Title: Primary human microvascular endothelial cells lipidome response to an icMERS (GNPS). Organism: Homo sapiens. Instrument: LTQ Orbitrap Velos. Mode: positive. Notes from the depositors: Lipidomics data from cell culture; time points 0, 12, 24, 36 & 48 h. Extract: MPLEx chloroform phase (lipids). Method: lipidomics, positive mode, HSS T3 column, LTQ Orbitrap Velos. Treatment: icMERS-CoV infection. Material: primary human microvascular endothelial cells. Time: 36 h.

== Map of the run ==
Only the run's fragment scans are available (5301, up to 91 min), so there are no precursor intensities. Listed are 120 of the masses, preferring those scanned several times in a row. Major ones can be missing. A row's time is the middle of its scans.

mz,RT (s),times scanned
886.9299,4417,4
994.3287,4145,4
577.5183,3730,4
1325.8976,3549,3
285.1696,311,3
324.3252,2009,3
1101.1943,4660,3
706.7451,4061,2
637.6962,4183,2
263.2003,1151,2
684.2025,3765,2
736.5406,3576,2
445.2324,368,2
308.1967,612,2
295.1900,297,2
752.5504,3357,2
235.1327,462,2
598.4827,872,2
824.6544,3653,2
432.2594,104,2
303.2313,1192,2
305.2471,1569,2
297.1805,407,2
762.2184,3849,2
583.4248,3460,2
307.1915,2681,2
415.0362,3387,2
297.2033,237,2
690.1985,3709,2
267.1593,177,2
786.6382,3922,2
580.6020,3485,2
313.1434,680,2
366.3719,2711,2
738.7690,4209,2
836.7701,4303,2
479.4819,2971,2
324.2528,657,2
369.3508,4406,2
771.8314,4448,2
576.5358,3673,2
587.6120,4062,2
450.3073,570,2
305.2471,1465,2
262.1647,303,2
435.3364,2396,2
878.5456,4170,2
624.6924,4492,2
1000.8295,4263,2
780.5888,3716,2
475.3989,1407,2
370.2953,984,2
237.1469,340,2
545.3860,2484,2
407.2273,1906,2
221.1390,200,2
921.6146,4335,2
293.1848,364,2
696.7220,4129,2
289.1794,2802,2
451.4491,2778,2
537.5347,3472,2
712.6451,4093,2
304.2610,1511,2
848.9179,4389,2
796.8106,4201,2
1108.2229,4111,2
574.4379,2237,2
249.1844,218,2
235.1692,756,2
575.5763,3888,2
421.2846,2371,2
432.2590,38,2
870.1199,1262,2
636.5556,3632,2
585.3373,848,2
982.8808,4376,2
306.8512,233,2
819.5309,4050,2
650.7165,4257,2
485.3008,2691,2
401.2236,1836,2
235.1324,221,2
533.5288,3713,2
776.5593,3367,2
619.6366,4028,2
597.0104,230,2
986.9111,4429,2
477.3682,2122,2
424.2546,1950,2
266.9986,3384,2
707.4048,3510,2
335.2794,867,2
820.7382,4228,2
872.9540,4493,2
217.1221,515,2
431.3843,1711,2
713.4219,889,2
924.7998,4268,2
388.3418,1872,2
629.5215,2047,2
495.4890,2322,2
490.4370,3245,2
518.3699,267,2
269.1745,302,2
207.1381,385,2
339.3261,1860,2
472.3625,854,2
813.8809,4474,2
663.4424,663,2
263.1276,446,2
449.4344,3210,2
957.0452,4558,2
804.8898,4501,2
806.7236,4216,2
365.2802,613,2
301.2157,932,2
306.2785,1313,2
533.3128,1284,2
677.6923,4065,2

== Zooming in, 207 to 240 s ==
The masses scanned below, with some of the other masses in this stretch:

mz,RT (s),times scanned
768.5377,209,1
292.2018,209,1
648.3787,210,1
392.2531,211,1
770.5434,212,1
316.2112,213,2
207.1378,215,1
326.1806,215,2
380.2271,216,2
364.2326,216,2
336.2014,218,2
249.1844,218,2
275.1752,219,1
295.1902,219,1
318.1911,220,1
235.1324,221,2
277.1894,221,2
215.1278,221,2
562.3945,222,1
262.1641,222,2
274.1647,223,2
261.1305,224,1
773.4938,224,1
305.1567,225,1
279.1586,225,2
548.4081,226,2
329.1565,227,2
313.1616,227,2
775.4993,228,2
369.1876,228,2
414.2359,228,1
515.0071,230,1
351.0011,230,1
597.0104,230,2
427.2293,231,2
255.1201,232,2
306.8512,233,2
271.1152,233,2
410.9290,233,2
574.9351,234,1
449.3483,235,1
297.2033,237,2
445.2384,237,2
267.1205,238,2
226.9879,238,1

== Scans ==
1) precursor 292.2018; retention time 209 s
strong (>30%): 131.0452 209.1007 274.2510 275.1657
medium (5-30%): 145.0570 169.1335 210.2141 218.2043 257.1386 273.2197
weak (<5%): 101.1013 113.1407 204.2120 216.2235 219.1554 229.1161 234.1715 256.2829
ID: Composition C16H26N3O2+; not identified further. A better scan would help confirm this. Much of the strong signal is not assigned to this ion.

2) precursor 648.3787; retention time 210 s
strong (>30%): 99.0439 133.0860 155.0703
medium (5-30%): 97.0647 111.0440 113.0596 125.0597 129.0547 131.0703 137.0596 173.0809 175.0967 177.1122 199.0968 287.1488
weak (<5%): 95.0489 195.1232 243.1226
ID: C28H58NO15+; most likely C28H54O15 as [M+NH4]+. No structure assigned.
Fragment ions: 95.0489 C6H7O+ | 97.0647 C6H9O+ | 99.0439 C5H7O2+ | 111.0440 C6H7O2+ | 113.0596 C6H9O2+ | 125.0597 C7H9O2+ | 129.0547 C6H9O3+ | 131.0703 C6H11O3+ | 133.0860 C6H13O3+ | 137.0596 C8H9O2+ | 155.0703 C8H11O3+ | 173.0809 C8H13O4+ | 175.0967 C8H15O4+ | 177.1122 C8H17O4+ | 195.1232 C8H19O5+ | 199.0968 C10H15O4+ | 243.1226 C12H19O5+ | 287.1488 C14H23O6+

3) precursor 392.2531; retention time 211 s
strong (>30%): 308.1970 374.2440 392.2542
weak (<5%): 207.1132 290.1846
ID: Tentative composition C21H34N3O4+. A better scan would help confirm this.
Fragment ions: 308.1970 C16H26N3O3+ (loss of C5H8O) | 374.2440 C21H32N3O3+ (loss of H2O) | 392.2542 C21H34N3O4+ (precursor)

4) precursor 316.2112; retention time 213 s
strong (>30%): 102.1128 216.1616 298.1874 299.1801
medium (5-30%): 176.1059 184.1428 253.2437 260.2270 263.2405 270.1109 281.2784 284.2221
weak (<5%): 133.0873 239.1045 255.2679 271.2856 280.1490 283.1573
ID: Tentative composition C16H30NO5+. Much of the strong signal is not assigned to this ion.

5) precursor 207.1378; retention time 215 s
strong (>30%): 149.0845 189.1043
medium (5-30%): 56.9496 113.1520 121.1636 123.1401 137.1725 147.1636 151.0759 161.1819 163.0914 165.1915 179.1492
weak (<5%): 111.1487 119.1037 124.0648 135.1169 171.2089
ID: Composition C13H19O2+; not identified further. A better scan would help confirm this. Much of the strong signal is not assigned to this ion.

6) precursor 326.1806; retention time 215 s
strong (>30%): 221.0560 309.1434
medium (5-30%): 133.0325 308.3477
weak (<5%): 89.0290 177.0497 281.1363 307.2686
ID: Composition C13H28NO8+; not identified further. A better scan would help confirm this.

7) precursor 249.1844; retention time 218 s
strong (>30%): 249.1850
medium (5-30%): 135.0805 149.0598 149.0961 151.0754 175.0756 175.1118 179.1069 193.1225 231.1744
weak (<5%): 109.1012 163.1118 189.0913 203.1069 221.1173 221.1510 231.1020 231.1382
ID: Composition C16H25O2+; not identified further.
Fragment ions: 109.1012 C8H13+ | 135.0805 C9H11O+ | 149.0598 C9H9O2+ | 149.0961 C10H13O+ | 151.0754 C9H11O2+ (loss of C7H14) | 163.1118 C11H15O+ (loss of C5H10O) | 175.1118 C12H15O+ (loss of C4H10O) | 179.1069 C11H15O2+ (loss of C5H10) | 193.1225 C12H17O2+ (loss of C4H8) | 231.1744 C16H23O+ (loss of H2O) | 249.1850 C16H25O2+ (precursor)

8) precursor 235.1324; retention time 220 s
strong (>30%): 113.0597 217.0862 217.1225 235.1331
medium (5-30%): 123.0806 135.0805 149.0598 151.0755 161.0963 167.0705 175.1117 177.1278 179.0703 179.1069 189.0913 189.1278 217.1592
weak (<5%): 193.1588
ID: C14H19O3+; most likely C14H18O3 as [M+H]+. No structure assigned.
Fragment ions: 113.0597 C6H9O2+ | 123.0806 C8H11O+ | 135.0805 C9H11O+ | 149.0598 C9H9O2+ (loss of C5H10O) | 151.0755 C9H11O2+ (loss of C5H8O) | 161.0963 C11H13O+ (loss of C3H6O2) | 167.0705 C9H11O3+ (loss of C5H8) | 175.1117 C12H15O+ (loss of C2H4O2) | 177.1278 C12H17O+ (loss of C2H2O2) | 179.0703 C10H11O3+ (loss of C4H8) | 179.1069 C11H15O2+ (loss of C3H4O) | 189.0913 C12H13O2+ (loss of C2H6O) | 189.1278 C13H17O+ (loss of CH2O2) | 217.1225 C14H17O2+ (loss of H2O) | 235.1331 C14H19O3+ (precursor)

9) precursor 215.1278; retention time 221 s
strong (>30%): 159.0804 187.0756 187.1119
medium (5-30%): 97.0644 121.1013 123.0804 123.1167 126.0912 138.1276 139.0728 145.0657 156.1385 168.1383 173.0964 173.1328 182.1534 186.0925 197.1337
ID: Tentative composition C11H19O4+. The call may need more than this one scan.

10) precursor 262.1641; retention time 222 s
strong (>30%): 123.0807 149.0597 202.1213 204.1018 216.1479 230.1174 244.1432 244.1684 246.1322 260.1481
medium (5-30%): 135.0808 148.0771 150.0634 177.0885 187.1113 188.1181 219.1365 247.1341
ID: No confident formula. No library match.

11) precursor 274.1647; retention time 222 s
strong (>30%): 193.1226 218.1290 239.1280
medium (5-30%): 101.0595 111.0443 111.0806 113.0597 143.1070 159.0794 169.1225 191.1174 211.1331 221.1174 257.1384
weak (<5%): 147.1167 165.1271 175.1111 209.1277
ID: C13H24NO5+; most likely C13H20O5 as [M+NH4]+. No structure assigned.
Fragment ions: 101.0595 C5H9O2+ | 111.0443 C6H7O2+ | 111.0806 C7H11O+ | 113.0597 C6H9O2+ | 143.1070 C8H15O2+ | 147.1167 C11H15+ | 165.1271 C11H17O+ | 169.1225 C10H17O2+ | 175.1111 C12H15O+ | 193.1226 C12H17O2+ | 211.1331 C12H19O3+ (loss of CH5NO2) | 221.1174 C13H17O3+ (loss of 2 H2O + NH3) | 239.1280 C13H19O4+ (loss of H2O + NH3) | 257.1384 C13H21O5+ (loss of NH3)
Ranked candidates for C13H20O5 [M+NH4]+: CC1CC(C)(C2OC(=O)C(C)C(O)C2C)OC1=O (21%) | CC(=O)C1(C)CC2(O)CC(C)(C(C)=O)OC2(C)O1 (8%) | other (71%)

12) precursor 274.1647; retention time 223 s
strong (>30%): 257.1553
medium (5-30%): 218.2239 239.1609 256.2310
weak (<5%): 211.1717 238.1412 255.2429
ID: Composition C13H24NO5+; not identified further. A better scan would help confirm this. Much of the strong signal is not assigned to this ion.

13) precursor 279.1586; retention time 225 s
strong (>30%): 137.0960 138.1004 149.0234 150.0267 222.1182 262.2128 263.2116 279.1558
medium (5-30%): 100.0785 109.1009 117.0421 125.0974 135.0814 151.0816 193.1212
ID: C16H23O4+; most likely C16H22O4 as [M+H]+. No structure assigned.

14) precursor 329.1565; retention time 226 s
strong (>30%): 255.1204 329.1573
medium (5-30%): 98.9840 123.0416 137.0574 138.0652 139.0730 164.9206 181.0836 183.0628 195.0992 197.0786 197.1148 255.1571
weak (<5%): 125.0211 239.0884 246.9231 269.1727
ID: Precursor loses C2H2O3 to 255.1571, C5H8O4 to 197.1148. No confident formula. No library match.

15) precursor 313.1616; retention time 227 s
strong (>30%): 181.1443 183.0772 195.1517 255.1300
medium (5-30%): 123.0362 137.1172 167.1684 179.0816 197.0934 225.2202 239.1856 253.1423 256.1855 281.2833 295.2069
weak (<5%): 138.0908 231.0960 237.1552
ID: Tentative composition C14H26NaO6+. A better scan would help confirm this. Much of the strong signal is not assigned to this ion.

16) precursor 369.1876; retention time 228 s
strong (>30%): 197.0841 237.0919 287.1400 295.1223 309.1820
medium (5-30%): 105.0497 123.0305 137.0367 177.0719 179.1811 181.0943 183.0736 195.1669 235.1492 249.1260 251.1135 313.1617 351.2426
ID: Tentative composition C17H30NaO7+. A better scan would help confirm this. Much of the strong signal is not assigned to this ion.

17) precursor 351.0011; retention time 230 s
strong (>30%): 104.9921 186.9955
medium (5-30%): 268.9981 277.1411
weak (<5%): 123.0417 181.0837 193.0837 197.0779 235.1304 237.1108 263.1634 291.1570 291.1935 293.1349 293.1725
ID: Reads as salt cluster ion (C8H12O8Na5+).

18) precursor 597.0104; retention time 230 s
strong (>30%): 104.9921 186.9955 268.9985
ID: Reads as salt cluster ion (C14H21O14Na8+).

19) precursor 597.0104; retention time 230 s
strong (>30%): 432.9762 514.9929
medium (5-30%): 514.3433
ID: Reads as salt cluster ion (C14H21O14Na8+). A better scan would help confirm this.

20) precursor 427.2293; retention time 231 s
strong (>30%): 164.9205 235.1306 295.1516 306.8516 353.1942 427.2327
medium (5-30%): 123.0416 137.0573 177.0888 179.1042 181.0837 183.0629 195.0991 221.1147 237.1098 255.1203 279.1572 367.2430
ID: C20H36NaO8+; most likely C20H36O8 as [M+Na]+. No structure assigned.
Fragment ions: 123.0416 C5H8NaO2+ | 137.0573 C6H10NaO2+ | 177.0888 C9H14NaO2+ | 179.1042 C9H16NaO2+ | 181.0837 C8H14NaO3+ | 183.0629 C7H12NaO4+ | 195.0991 C9H16NaO3+ | 221.1147 C11H18NaO3+ | 235.1306 C12H20NaO3+ | 237.1098 C11H18NaO4+ | 255.1203 C11H20NaO5+ | 279.1572 C14H24NaO4+ | 295.1516 C14H24NaO5+ | 353.1942 C17H30NaO6+ (loss of C3H6O2) | 427.2327 C20H36NaO8+ (precursor)

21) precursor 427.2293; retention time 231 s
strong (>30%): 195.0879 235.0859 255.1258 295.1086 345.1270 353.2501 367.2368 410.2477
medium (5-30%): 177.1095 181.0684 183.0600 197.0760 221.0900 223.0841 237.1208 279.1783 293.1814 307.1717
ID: Composition C20H36NaO8+; not identified further. A better scan would help confirm this. Much of the strong signal is not assigned to this ion.

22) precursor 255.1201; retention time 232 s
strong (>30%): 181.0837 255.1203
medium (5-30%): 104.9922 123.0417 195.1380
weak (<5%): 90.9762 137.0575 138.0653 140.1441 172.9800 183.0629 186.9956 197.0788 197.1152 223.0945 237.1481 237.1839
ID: Tentative composition C11H20NaO5+.
Fragment ions: 123.0417 C5H8NaO2+ | 137.0575 C6H10NaO2+ | 181.0837 C8H14NaO3+ (loss of C3H6O2) | 197.0788 C8H14NaO4+ (loss of C3H6O) | 197.1152 C9H18NaO3+ (loss of C2H2O2) | 223.0945 C10H16NaO4+ (loss of CH4O) | 255.1203 C11H20NaO5+ (precursor)

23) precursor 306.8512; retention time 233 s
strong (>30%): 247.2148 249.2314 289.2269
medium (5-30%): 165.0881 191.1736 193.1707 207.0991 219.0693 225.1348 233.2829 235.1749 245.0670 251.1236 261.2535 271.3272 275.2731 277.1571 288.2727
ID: No confident formula. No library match.

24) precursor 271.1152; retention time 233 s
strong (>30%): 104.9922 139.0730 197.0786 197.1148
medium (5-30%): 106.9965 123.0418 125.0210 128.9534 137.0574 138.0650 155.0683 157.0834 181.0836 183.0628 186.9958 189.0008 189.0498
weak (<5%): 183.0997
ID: Tentative composition C11H20NaO6+. The call may need more than this one scan.
Fragment ions: 123.0418 C5H8NaO2+ | 125.0210 C4H6NaO3+ | 137.0574 C6H10NaO2+ | 139.0730 C6H12NaO2+ | 155.0683 C6H12NaO3+ | 157.0834 C6H14NaO3+ | 181.0836 C8H14NaO3+ (loss of C3H6O3) | 183.0628 C7H12NaO4+ (loss of C4H8O2) | 183.0997 C8H16NaO3+ (loss of C3H4O3) | 197.0786 C8H14NaO4+ (loss of C3H6O2) | 197.1148 C9H18NaO3+ (loss of C2H2O3)

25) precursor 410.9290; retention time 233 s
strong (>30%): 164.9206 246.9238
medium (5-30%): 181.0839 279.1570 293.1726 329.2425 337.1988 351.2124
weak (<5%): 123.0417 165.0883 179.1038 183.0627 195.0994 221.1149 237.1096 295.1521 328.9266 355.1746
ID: Likely inorganic or metal-containing ion.

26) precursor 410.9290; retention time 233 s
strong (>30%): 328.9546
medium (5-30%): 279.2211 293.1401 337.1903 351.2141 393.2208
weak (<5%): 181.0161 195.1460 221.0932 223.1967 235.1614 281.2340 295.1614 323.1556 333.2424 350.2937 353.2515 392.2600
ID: Likely inorganic or metal-containing ion. A better scan would help confirm this.

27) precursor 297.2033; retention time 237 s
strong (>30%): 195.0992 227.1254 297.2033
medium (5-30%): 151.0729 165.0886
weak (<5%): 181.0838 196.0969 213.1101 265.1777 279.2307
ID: Formula candidates: C15H30NaO4+, score 0.09. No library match.

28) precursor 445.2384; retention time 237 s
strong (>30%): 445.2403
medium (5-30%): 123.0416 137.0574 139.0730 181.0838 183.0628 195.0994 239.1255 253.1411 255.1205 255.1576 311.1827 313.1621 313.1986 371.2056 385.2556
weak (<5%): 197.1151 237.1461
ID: Tentative composition C20H38NaO9+.
Fragment ions: 123.0416 C5H8NaO2+ | 137.0574 C6H10NaO2+ | 139.0730 C6H12NaO2+ | 181.0838 C8H14NaO3+ | 183.0628 C7H12NaO4+ | 195.0994 C9H16NaO3+ | 197.1151 C9H18NaO3+ | 237.1461 C12H22NaO3+ | 239.1255 C11H20NaO4+ | 253.1411 C12H22NaO4+ | 255.1205 C11H20NaO5+ | 255.1576 C12H24NaO4+ | 311.1827 C15H28NaO5+ | 313.1621 C14H26NaO6+ | 313.1986 C15H30NaO5+ | 445.2403 C20H38NaO9+ (precursor)

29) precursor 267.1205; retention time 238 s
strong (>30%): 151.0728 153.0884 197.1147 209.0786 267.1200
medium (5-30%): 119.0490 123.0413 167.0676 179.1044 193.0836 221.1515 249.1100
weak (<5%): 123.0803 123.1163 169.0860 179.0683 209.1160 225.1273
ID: Tentative composition C12H20NaO5+. The call may need more than this one scan.
Fragment ions: 119.0490 C8H7O+ | 123.0413 C5H8NaO2+ | 123.0803 C8H11O+ | 123.1163 C9H15+ | 151.0728 C7H12NaO2+ | 153.0884 C7H14NaO2+ | 167.0676 C7H12NaO3+ | 169.0860 C9H13O3+ (loss of C3H7NaO2) | 179.0683 C8H12NaO3+ (loss of C4H8O2) | 179.1044 C9H16NaO2+ (loss of C3H4O3) | 193.0836 C9H14NaO3+ (loss of C3H6O2) | 197.1147 C9H18NaO3+ (loss of C3H2O2) | 209.0786 C9H14NaO4+ (loss of C3H6O) | 249.1100 C12H18NaO4+ (loss of H2O) | 267.1200 C12H20NaO5+ (precursor)

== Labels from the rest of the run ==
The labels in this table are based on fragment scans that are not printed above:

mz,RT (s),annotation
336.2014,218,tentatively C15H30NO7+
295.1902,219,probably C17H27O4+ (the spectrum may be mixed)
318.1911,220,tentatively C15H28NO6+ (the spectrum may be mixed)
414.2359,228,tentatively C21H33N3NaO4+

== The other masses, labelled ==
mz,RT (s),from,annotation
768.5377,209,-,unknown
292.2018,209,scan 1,probably C16H26N3O2+ (the spectrum may be mixed)
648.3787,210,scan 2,probably C28H54O15 [M+NH4]+
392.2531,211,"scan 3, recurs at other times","tentatively C21H34N3O4+ (perhaps background, or a peak's tail)"
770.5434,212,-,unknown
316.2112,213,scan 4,tentatively C16H30NO5+ (the spectrum may be mixed)
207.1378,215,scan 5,probably C13H19O2+ (the spectrum may be mixed)
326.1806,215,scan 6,probably C13H28NO8+
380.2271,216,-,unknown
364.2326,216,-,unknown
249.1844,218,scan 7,C16H25O2+
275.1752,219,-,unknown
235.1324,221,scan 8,probably C14H18O3 [M+H]+
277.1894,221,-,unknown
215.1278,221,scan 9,tentatively C11H19O4+
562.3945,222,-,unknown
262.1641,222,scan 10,unknown
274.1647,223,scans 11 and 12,probably C13H20O5 [M+NH4]+
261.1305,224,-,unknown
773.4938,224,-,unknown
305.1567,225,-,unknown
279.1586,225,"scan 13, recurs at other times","probably C16H22O4 [M+H]+ (perhaps background, or a peak's tail)"
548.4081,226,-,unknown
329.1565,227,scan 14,unknown
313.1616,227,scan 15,tentatively C14H26NaO6+ (the spectrum may be mixed)
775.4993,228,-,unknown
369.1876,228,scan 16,tentatively C17H30NaO7+ (the spectrum may be mixed)
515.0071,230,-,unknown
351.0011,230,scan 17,probably a salt cluster ion
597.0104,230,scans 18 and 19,probably a salt cluster ion
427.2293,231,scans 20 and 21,probably C20H36O8 [M+Na]+
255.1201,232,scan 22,tentatively C11H20NaO5+
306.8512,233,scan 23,unknown
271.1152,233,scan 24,tentatively C11H20NaO6+
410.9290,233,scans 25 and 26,probably an inorganic or metal-containing ion
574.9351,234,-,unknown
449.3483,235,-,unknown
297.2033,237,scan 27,unknown
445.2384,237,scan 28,tentatively C20H38NaO9+
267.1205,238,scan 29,tentatively C12H20NaO5+
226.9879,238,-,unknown